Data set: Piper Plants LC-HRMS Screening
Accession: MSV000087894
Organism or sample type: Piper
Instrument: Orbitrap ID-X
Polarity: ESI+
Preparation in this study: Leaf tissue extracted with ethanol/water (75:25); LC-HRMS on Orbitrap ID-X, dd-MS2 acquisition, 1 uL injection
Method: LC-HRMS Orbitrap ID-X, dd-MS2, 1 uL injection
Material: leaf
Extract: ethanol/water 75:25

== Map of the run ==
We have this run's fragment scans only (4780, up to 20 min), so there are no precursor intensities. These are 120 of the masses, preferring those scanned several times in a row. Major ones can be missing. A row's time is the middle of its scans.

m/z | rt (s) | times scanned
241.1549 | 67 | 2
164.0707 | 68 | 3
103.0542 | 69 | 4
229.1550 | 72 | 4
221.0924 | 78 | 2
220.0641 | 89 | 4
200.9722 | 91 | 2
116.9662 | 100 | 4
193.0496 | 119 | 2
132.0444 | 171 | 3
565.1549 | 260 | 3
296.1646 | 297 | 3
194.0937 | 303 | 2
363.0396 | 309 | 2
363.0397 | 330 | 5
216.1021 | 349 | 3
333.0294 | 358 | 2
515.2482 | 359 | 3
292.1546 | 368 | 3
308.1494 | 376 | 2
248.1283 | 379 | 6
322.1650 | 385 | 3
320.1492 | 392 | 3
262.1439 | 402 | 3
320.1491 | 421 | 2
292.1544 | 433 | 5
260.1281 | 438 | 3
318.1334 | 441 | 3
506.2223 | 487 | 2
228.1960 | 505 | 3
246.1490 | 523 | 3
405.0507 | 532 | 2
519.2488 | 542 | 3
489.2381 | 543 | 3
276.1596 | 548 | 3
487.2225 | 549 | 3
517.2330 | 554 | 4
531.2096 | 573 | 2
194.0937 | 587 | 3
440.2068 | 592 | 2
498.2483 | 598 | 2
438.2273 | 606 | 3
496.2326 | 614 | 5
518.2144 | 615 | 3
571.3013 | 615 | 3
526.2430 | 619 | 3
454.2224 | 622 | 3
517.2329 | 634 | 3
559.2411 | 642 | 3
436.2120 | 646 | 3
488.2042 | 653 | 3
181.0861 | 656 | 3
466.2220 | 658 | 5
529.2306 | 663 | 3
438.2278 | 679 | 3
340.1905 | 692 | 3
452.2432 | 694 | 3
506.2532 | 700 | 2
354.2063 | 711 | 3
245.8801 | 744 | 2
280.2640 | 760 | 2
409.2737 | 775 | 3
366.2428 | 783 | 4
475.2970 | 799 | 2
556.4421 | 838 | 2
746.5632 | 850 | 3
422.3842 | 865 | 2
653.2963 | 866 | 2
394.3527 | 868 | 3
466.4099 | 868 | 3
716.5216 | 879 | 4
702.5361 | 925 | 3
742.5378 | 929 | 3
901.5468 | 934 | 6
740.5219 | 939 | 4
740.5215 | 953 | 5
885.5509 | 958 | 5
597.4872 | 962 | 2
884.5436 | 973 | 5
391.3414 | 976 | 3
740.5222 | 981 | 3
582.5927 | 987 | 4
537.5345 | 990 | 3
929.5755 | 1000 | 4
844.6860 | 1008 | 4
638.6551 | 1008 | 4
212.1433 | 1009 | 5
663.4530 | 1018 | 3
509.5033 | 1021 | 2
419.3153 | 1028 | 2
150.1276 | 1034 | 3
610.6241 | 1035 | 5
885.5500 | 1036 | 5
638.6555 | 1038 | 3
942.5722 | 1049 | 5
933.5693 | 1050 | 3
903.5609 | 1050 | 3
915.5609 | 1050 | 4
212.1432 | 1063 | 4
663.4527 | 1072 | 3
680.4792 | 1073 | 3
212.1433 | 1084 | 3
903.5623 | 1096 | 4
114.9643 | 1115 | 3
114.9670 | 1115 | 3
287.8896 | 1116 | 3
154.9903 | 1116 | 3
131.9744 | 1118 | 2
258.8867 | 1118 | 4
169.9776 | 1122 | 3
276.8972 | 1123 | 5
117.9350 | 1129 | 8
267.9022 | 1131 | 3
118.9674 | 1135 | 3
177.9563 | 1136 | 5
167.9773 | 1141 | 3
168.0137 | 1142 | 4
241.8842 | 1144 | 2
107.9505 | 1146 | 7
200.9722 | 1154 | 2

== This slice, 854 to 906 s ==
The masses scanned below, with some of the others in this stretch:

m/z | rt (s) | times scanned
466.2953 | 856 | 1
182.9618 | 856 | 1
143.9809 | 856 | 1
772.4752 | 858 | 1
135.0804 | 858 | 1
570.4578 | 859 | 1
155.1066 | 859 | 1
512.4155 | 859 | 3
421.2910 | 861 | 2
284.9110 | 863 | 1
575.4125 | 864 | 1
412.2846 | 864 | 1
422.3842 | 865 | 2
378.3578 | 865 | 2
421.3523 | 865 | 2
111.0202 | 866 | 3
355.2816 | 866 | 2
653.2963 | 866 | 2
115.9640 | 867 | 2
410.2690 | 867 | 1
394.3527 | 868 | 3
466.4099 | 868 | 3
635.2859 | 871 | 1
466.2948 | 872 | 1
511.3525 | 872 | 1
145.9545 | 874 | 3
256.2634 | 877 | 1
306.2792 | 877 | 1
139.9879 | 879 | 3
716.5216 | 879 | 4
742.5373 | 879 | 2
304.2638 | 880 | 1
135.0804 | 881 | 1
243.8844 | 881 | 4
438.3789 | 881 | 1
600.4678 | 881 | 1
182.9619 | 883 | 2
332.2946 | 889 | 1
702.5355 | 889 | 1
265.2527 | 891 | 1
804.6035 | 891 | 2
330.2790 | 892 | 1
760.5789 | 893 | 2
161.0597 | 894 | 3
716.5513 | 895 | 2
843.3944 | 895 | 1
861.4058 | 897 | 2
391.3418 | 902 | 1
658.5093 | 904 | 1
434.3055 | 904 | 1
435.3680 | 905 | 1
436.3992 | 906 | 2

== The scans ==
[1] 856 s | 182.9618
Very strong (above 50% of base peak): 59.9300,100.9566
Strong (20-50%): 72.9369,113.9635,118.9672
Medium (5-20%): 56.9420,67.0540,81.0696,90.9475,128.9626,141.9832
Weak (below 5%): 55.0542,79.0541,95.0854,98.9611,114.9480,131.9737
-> Likely inorganic or metal-containing ion. Confidence 0.80.

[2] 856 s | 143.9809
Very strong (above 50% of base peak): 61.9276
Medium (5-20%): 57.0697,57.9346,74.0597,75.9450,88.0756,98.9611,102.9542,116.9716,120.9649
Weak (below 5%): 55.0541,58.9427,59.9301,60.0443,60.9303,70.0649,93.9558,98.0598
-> Likely inorganic or metal-containing ion. Confidence 0.80.

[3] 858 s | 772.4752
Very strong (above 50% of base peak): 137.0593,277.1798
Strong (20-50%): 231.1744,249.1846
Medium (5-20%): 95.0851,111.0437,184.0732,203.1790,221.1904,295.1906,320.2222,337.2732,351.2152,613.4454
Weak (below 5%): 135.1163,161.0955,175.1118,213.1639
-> Low-mass fragments fit 111.0437 C6H7O2+, 95.0851 C7H11+. Formula: undetermined. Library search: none.

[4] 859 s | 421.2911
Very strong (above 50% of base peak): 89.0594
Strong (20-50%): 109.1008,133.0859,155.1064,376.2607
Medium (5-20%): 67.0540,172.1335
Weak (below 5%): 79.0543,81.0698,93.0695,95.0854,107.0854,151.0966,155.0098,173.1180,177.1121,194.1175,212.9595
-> Low-mass fragments fit 172.1335 C9H18NO2+, 155.1064 C9H15O2+, 133.0859 C6H13O3+, 109.1008 C8H13+, 89.0594 C4H9O2+, 67.0540 C5H7+. Formula candidates: C20H41N2O7+ 0.43. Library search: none.

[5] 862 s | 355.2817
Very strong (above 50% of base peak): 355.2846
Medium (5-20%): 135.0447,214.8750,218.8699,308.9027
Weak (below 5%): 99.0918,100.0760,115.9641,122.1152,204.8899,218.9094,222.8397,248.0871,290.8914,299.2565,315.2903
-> Low-mass fragments fit 100.0760 C5H10NO+, 99.0918 C5H11N2+. Formula: undetermined. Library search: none.

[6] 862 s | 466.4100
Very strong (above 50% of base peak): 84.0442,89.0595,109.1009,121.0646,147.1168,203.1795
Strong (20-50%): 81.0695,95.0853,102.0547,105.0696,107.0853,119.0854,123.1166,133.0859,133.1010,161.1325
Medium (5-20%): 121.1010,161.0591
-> Composition C25H56NO6+; not identified further. Confidence 0.90. Likely class: Organooxygen compounds. This scan alone may not settle the call.
Peak formulas, by exact mass:
m/z 203.1795 C15H23+
m/z 161.1325 C12H17+
m/z 147.1168 C11H15+
m/z 133.1010 C10H13+
m/z 123.1166 C9H15+
m/z 121.1010 C9H13+
m/z 121.0646 C8H9O+
m/z 119.0854 C9H11+
m/z 109.1009 C8H13+
m/z 107.0853 C8H11+
m/z 105.0696 C8H9+
m/z 95.0853 C7H11+
m/z 81.0695 C6H9+

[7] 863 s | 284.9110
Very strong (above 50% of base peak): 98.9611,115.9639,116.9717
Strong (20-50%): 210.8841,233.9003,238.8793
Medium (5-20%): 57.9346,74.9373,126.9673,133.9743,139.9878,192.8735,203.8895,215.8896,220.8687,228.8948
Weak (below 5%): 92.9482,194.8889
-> Likely inorganic or metal-containing ion. Confidence 0.80.

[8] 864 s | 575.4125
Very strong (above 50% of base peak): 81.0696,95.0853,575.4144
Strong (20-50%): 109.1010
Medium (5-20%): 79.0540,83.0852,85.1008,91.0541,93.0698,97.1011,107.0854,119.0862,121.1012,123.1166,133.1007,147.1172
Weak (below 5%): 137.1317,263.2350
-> Ion formula probably C29H60NaO9+. Another ion of the same compound would help confirm this. Confidence 0.62.
Peak formulas, by exact mass:
m/z 575.4144 C29H60NaO9+ (precursor)
m/z 263.2350 C16H32NaO+
m/z 147.1172 C11H15+
m/z 137.1317 C10H17+
m/z 133.1007 C10H13+
m/z 123.1166 C9H15+
m/z 121.1012 C9H13+
m/z 119.0862 C9H11+
m/z 109.1010 C8H13+
m/z 107.0854 C8H11+
m/z 97.1011 C7H13+
m/z 95.0853 C7H11+
m/z 93.0698 C7H9+
m/z 91.0541 C7H7+
m/z 85.1008 C6H13+
m/z 83.0852 C6H11+
m/z 81.0696 C6H9+
m/z 79.0540 C6H7+

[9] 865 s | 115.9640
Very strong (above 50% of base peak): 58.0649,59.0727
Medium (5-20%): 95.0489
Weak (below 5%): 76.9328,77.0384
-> Formula: undetermined. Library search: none.

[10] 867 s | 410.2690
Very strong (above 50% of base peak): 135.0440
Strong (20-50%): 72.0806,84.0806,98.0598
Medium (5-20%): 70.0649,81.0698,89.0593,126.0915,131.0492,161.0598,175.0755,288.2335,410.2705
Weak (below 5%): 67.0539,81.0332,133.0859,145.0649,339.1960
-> Ion C26H36NO3+, likely [M+H]+ of C26H35NO3; structure open. Confidence 0.98. Likely class: Benzodioxoles.
Peak formulas, by exact mass:
m/z 410.2705 C26H36NO3+ (precursor)
m/z 175.0755 C11H11O2+
m/z 161.0598 C10H9O2+
m/z 135.0440 C8H7O2+
m/z 131.0492 C9H7O+
m/z 126.0915 C7H12NO+
m/z 98.0598 C5H8NO+
m/z 84.0806 C5H10N+
m/z 81.0698 C6H9+
m/z 81.0332 C5H5O+
m/z 72.0806 C4H10N+
m/z 70.0649 C4H8N+
Ranked candidates for C26H35NO3 [M+H]+:
O=C(C=CC=CCCCCCCCCC=Cc1ccc2c(c1)OCO2)N1CCCC1 (in silico) (0.21)
none of these (0.79)

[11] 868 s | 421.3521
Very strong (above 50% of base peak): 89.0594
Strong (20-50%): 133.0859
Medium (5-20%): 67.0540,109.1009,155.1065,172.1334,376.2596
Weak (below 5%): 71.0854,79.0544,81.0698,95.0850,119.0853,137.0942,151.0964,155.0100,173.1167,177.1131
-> Ion C23H49O6+, likely [M+H]+ of C23H48O6; structure open. Confidence 0.83. Likely class: Organooxygen compounds.
Peak formulas, by exact mass:
m/z 155.1065 C9H15O2+
m/z 109.1009 C8H13+
m/z 67.0540 C5H7+
Ranked candidates for C23H48O6 [M+H]+:
2-[2-[2-[2-(2-tridecoxyethoxy)ethoxy]ethoxy]ethoxy]ethanol, CCCCCCCCCCCCCOCCOCCOCCOCCOCCO (0.24)
none of these (0.76)

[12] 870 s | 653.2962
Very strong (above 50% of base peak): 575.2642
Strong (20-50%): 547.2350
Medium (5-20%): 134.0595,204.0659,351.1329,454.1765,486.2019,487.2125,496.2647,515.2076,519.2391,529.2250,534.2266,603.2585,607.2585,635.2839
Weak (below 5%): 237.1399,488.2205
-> Ion formula probably C37H41N4O7+. Another ion of the same compound would help confirm this. Confidence 0.81.
Peak formulas, by exact mass:
m/z 635.2839 C37H39N4O6+ (H2O lost)
m/z 603.2585 C36H35N4O5+
m/z 575.2642 C35H35N4O4+ (C2H6O3 lost)
m/z 547.2350 C35H33NO5+•
m/z 534.2266 C34H32NO5+
m/z 519.2391 C32H31N4O3+
m/z 488.2205 C33H30NO3+
m/z 487.2125 C31H27N4O2+
m/z 486.2019 C28H28N3O5+
m/z 351.1329 C20H19N2O4+
m/z 204.0659 C11H10NO3+
m/z 134.0595 C8H8NO+

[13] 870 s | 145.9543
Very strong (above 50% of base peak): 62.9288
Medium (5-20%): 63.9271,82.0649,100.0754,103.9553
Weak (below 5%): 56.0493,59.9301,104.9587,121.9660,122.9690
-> Formula: undetermined. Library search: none.

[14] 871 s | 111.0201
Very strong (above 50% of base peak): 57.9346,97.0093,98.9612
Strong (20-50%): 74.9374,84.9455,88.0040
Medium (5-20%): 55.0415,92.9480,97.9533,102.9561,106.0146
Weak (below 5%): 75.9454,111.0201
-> Likely inorganic or metal-containing ion. Confidence 0.80.

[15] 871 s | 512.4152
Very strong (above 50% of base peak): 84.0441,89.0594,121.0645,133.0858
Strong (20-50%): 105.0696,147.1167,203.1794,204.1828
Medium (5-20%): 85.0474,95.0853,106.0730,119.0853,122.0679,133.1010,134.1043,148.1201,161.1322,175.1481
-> Ion formula probably C26H58NO8+. Confidence 0.58.
Peak formulas, by exact mass:
m/z 203.1794 C15H23+
m/z 175.1481 C13H19+
m/z 161.1322 C12H17+
m/z 147.1167 C11H15+
m/z 133.1010 C10H13+
m/z 133.0858 C6H13O3+
m/z 121.0645 C8H9O+
m/z 119.0853 C9H11+
m/z 105.0696 C8H9+
m/z 95.0853 C7H11+
m/z 89.0594 C4H9O2+

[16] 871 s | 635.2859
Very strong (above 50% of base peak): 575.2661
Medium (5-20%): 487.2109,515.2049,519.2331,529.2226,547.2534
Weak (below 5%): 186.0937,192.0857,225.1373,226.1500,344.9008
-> Ion C37H39N4O6+, likely [M+H]+ of C37H38N4O6; structure open.

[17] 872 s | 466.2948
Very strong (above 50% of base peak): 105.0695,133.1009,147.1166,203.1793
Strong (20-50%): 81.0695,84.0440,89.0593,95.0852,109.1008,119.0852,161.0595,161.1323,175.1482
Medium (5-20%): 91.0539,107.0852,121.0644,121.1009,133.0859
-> Ion formula probably C29H40NO4+. Confidence 0.53.
Peak formulas, by exact mass:
m/z 203.1793 C15H23+
m/z 175.1482 C13H19+
m/z 161.1323 C12H17+
m/z 161.0595 C10H9O2+
m/z 147.1166 C11H15+
m/z 133.1009 C10H13+
m/z 121.1009 C9H13+
m/z 121.0644 C8H9O+
m/z 119.0852 C9H11+
m/z 109.1008 C8H13+
m/z 107.0852 C8H11+
m/z 105.0695 C8H9+
m/z 95.0852 C7H11+
m/z 91.0539 C7H7+
m/z 84.0440 C4H6NO+
m/z 81.0695 C6H9+

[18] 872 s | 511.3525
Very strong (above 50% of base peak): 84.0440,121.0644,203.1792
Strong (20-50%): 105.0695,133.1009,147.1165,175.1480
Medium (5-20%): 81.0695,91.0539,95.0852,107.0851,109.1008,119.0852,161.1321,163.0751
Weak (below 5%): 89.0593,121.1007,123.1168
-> Ion formula probably C31H47N2O4+. Confidence 0.54.
Peak formulas, by exact mass:
m/z 203.1792 C15H23+
m/z 175.1480 C13H19+
m/z 163.0751 C10H11O2+
m/z 161.1321 C12H17+
m/z 147.1165 C11H15+
m/z 133.1009 C10H13+
m/z 123.1168 C9H15+
m/z 121.1007 C9H13+
m/z 121.0644 C8H9O+
m/z 119.0852 C9H11+
m/z 109.1008 C8H13+
m/z 107.0851 C8H11+
m/z 105.0695 C8H9+
m/z 95.0852 C7H11+
m/z 91.0539 C7H7+
m/z 84.0440 C4H6NO+
m/z 81.0695 C6H9+

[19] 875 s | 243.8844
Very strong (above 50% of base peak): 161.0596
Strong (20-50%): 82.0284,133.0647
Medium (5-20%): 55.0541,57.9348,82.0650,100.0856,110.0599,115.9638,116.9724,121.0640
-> Formula: undetermined. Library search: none.

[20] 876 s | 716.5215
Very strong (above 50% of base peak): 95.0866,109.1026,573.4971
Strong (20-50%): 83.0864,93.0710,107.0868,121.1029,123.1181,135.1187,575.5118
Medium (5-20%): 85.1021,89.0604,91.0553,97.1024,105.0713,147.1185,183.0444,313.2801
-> Ion formula probably C39H75NO8P+.

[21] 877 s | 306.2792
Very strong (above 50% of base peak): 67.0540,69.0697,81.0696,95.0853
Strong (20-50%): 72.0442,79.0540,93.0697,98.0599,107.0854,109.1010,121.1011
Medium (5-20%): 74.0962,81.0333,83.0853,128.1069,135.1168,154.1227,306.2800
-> Tentatively the lipid NAE 18:2 (C20H37NO2, [M+H-H2O]+). Confidence 0.57.
Peak formulas, by exact mass:
m/z 306.2800 C20H36NO+ (precursor)
m/z 154.1227 C9H16NO+
m/z 135.1168 C10H15+
m/z 128.1069 C7H14NO+
m/z 121.1011 C9H13+
m/z 109.1010 C8H13+
m/z 107.0854 C8H11+
m/z 98.0599 C5H8NO+
m/z 95.0853 C7H11+
m/z 93.0697 C7H9+
m/z 83.0853 C6H11+
m/z 81.0696 C6H9+
m/z 81.0333 C5H5O+
m/z 79.0540 C6H7+
m/z 74.0962 C4H12N+
m/z 72.0442 C3H6NO+
m/z 69.0697 C5H9+
m/z 67.0540 C5H7+

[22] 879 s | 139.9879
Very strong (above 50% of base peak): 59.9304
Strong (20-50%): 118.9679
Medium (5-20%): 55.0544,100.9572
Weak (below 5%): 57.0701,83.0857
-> Likely inorganic or metal-containing ion. This scan alone may not settle the call. Confidence 0.78.

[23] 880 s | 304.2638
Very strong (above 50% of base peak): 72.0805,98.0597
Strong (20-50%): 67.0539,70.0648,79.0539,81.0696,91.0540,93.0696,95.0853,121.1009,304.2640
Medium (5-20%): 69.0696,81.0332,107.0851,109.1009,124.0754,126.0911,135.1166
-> Tentatively the lipid FA 16:3 amide of pyrrolidine (C20H33NO, [M+H]+). Confidence 0.79.
Peak formulas, by exact mass:
m/z 304.2640 C20H34NO+ (precursor)
m/z 135.1166 C10H15+
m/z 126.0911 C7H12NO+
m/z 124.0754 C7H10NO+
m/z 121.1009 C9H13+
m/z 109.1009 C8H13+
m/z 107.0851 C8H11+
m/z 98.0597 C5H8NO+
m/z 95.0853 C7H11+
m/z 93.0696 C7H9+
m/z 91.0540 C7H7+
m/z 81.0696 C6H9+
m/z 81.0332 C5H5O+
m/z 79.0539 C6H7+
m/z 72.0805 C4H10N+
m/z 70.0648 C4H8N+
m/z 69.0696 C5H9+
m/z 67.0539 C5H7+

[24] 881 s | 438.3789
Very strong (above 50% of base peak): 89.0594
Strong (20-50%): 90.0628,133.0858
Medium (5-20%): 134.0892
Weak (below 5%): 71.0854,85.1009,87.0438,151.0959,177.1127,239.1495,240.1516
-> Ion C23H52NO6+, likely [M+NH4]+ of C23H48O6; structure open. Confidence 0.89.
Ranked candidates for C23H48O6 [M+NH4]+:
2-[2-[2-[2-(2-tridecoxyethoxy)ethoxy]ethoxy]ethoxy]ethanol, CCCCCCCCCCCCCOCCOCCOCCOCCOCCO (0.10)
CCCCCCCCCCCC(C)OCCOCCOCCOCCOCCO (in silico) (0.07)
none of these (0.83)

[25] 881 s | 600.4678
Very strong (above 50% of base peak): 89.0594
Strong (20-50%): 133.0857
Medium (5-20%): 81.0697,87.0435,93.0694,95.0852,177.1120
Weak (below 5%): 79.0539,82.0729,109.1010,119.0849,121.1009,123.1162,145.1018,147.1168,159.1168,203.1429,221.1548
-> [M+NH4]+ of C30H62O10: Polidocanol, CCCCCCCCCCCCOCCOCCOCCOCCOCCOCCOCCOCCOCCO, or an isomer much like it. Confidence 0.93. Likely class: Organooxygen compounds.
Peak formulas, by exact mass:
m/z 177.1120 C8H17O4+
m/z 147.1168 C11H15+
m/z 133.0857 C6H13O3+
m/z 121.1009 C9H13+
m/z 109.1010 C8H13+
m/z 95.0852 C7H11+
m/z 93.0694 C7H9+
m/z 89.0594 C4H9O2+
m/z 87.0435 C4H7O2+
m/z 81.0697 C6H9+
m/z 79.0539 C6H7+
Ranked candidates for C30H62O10 [M+NH4]+:
Polidocanol, CCCCCCCCCCCCOCCOCCOCCOCCOCCOCCOCCOCCOCCO (0.42)
none of these (0.58)

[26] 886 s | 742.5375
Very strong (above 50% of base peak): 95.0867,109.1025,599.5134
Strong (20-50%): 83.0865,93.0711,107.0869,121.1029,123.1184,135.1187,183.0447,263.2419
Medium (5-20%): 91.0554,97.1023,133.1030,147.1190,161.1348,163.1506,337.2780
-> Composition C41H77NO8P+; not identified further.

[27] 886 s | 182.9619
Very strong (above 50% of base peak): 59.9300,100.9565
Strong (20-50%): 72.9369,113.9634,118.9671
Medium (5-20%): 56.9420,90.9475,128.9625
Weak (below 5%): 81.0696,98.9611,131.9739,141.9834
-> Likely inorganic or metal-containing ion. Confidence 0.80.

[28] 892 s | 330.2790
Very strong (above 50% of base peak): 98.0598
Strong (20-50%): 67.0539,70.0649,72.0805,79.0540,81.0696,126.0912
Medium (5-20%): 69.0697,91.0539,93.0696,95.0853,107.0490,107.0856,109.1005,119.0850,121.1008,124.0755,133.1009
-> Composition C22H36NO+; not identified further. Confidence 1.00. Likely class: Pyrrolidines.
Peak formulas, by exact mass:
m/z 133.1009 C10H13+
m/z 126.0912 C7H12NO+
m/z 124.0755 C7H10NO+
m/z 121.1008 C9H13+
m/z 119.0850 C9H11+
m/z 109.1005 C8H13+
m/z 107.0856 C8H11+
m/z 107.0490 C7H7O+
m/z 98.0598 C5H8NO+
m/z 95.0853 C7H11+
m/z 93.0696 C7H9+
m/z 91.0539 C7H7+
m/z 81.0696 C6H9+
m/z 79.0540 C6H7+
m/z 72.0805 C4H10N+
m/z 70.0649 C4H8N+
m/z 69.0697 C5H9+
m/z 67.0539 C5H7+

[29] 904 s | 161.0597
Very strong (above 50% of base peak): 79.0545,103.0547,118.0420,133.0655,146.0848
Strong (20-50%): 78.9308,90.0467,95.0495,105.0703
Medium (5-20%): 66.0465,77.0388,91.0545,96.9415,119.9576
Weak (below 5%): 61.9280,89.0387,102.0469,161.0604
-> Tentatively 4-Methoxycinnamic acid, COc1ccc(C=CC(=O)O)cc1 or a related isomer (C10H10O3, [M+H-H2O]+). Confidence 0.67. Likely class: Cinnamic acids and derivatives.
Peak formulas, by exact mass:
m/z 161.0604 C10H9O2+ (precursor)
m/z 133.0655 C9H9O+ (CO lost)
m/z 118.0420 C8H6O+•
m/z 105.0703 C8H9+ (C2O2 lost)
m/z 103.0547 C8H7+ (C2H2O2 lost)
m/z 95.0495 C6H7O+ (C4H2O lost)
m/z 91.0545 C7H7+ (C3H2O2 lost)
m/z 90.0467 C7H6+•
m/z 89.0387 C7H5+ (C3H4O2 lost)
m/z 79.0545 C6H7+ (C4H2O2 lost)
m/z 77.0388 C6H5+ (C4H4O2 lost)
Ranked candidates for C10H10O3 [M+H-H2O]+:
4-Methoxycinnamic acid, COc1ccc(C=CC(=O)O)cc1 (0.29)
2-Methoxycinnamic acid, COc1ccccc1C=CC(=O)O (0.10)
3-Methoxycinnamic acid, COc1cccc(C=CC(=O)O)c1 (0.09)
3-hydroxy-5-methoxy-2,3-dihydroinden-1-one, COc1ccc2c(c1)C(O)CC2=O (0.04)
none of these (0.48)

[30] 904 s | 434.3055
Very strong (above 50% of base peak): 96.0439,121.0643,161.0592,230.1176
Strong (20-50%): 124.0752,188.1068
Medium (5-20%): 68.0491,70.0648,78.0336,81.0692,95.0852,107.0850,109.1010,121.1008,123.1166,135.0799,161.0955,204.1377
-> Formula only (level 4): ion C29H40NO2+; adduct uncertain.
Peak formulas, by exact mass:
m/z 230.1176 C14H16NO2+
m/z 204.1377 C13H18NO+
m/z 188.1068 C12H14NO+
m/z 161.0955 C11H13O+
m/z 161.0592 C10H9O2+
m/z 135.0799 C9H11O+
m/z 124.0752 C7H10NO+
m/z 123.1166 C9H15+
m/z 121.1008 C9H13+
m/z 121.0643 C8H9O+
m/z 109.1010 C8H13+
m/z 107.0850 C8H11+
m/z 96.0439 C5H6NO+
m/z 95.0852 C7H11+
m/z 81.0692 C6H9+
m/z 78.0336 C5H4N+
m/z 70.0648 C4H8N+
m/z 68.0491 C4H6N+

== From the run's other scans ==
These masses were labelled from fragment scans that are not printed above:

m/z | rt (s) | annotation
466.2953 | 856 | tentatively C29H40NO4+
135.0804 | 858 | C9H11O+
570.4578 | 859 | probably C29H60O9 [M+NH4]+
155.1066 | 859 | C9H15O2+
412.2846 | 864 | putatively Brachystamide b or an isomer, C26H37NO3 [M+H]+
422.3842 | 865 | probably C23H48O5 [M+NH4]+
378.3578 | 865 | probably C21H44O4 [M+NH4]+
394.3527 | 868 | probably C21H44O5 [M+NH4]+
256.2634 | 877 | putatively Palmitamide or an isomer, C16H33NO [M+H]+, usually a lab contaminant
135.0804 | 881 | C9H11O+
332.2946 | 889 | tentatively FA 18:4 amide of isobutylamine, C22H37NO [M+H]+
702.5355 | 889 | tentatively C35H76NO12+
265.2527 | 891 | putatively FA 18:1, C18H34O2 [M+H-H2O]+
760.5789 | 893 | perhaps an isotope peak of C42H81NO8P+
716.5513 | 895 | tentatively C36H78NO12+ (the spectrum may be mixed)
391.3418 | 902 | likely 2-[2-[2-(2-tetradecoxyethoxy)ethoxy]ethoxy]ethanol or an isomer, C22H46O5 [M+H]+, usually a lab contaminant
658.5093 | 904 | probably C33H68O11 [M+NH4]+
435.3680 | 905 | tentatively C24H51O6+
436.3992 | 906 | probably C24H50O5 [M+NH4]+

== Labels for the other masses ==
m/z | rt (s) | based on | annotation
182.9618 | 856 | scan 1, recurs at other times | probably an inorganic or metal-containing ion (perhaps background, or a peak's tail)
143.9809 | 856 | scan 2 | probably an inorganic or metal-containing ion
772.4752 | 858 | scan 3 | unlabelled
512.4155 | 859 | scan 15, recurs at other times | tentatively C26H58NO8+ (perhaps background, or a peak's tail)
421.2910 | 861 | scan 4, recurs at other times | unlabelled (perhaps background, or a peak's tail)
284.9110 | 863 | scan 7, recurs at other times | probably an inorganic or metal-containing ion (perhaps background, or a peak's tail)
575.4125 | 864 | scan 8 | tentatively C29H60NaO9+
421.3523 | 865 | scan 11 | probably C23H48O6 [M+H]+
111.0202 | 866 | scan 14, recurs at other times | probably an inorganic or metal-containing ion (perhaps background, or a peak's tail)
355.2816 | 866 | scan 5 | unlabelled
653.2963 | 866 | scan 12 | tentatively C37H41N4O7+
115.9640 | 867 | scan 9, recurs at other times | unlabelled (perhaps background, or a peak's tail)
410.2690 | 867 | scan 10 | probably C26H35NO3 [M+H]+
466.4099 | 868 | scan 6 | probably C25H56NO6+
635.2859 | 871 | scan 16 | probably C37H38N4O6 [M+H]+
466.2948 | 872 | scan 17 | tentatively C29H40NO4+
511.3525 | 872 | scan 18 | tentatively C31H47N2O4+
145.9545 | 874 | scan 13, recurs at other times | unlabelled (perhaps background, or a peak's tail)
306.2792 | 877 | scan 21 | tentatively NAE 18:2, C20H37NO2 [M+H-H2O]+
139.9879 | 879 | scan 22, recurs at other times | probably an inorganic or metal-containing ion (perhaps background, or a peak's tail)
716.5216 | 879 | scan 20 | tentatively C39H75NO8P+
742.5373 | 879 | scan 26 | probably C41H77NO8P+
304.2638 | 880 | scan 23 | tentatively FA 16:3 amide of pyrrolidine, C20H33NO [M+H]+
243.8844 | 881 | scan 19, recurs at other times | unlabelled (perhaps background, or a peak's tail)
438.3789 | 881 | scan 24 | probably C23H48O6 [M+NH4]+
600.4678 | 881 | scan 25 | Polidocanol or an isomer, C30H62O10 [M+NH4]+, usually a lab contaminant
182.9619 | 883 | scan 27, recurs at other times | probably an inorganic or metal-containing ion (perhaps background, or a peak's tail)
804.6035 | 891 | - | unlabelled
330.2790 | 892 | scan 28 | C22H36NO+
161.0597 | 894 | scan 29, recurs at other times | tentatively 4-Methoxycinnamic acid or an isomer, C10H10O3 [M+H-H2O]+ (perhaps background, or a peak's tail)
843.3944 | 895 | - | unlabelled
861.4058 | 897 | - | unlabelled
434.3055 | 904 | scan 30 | C29H40NO2+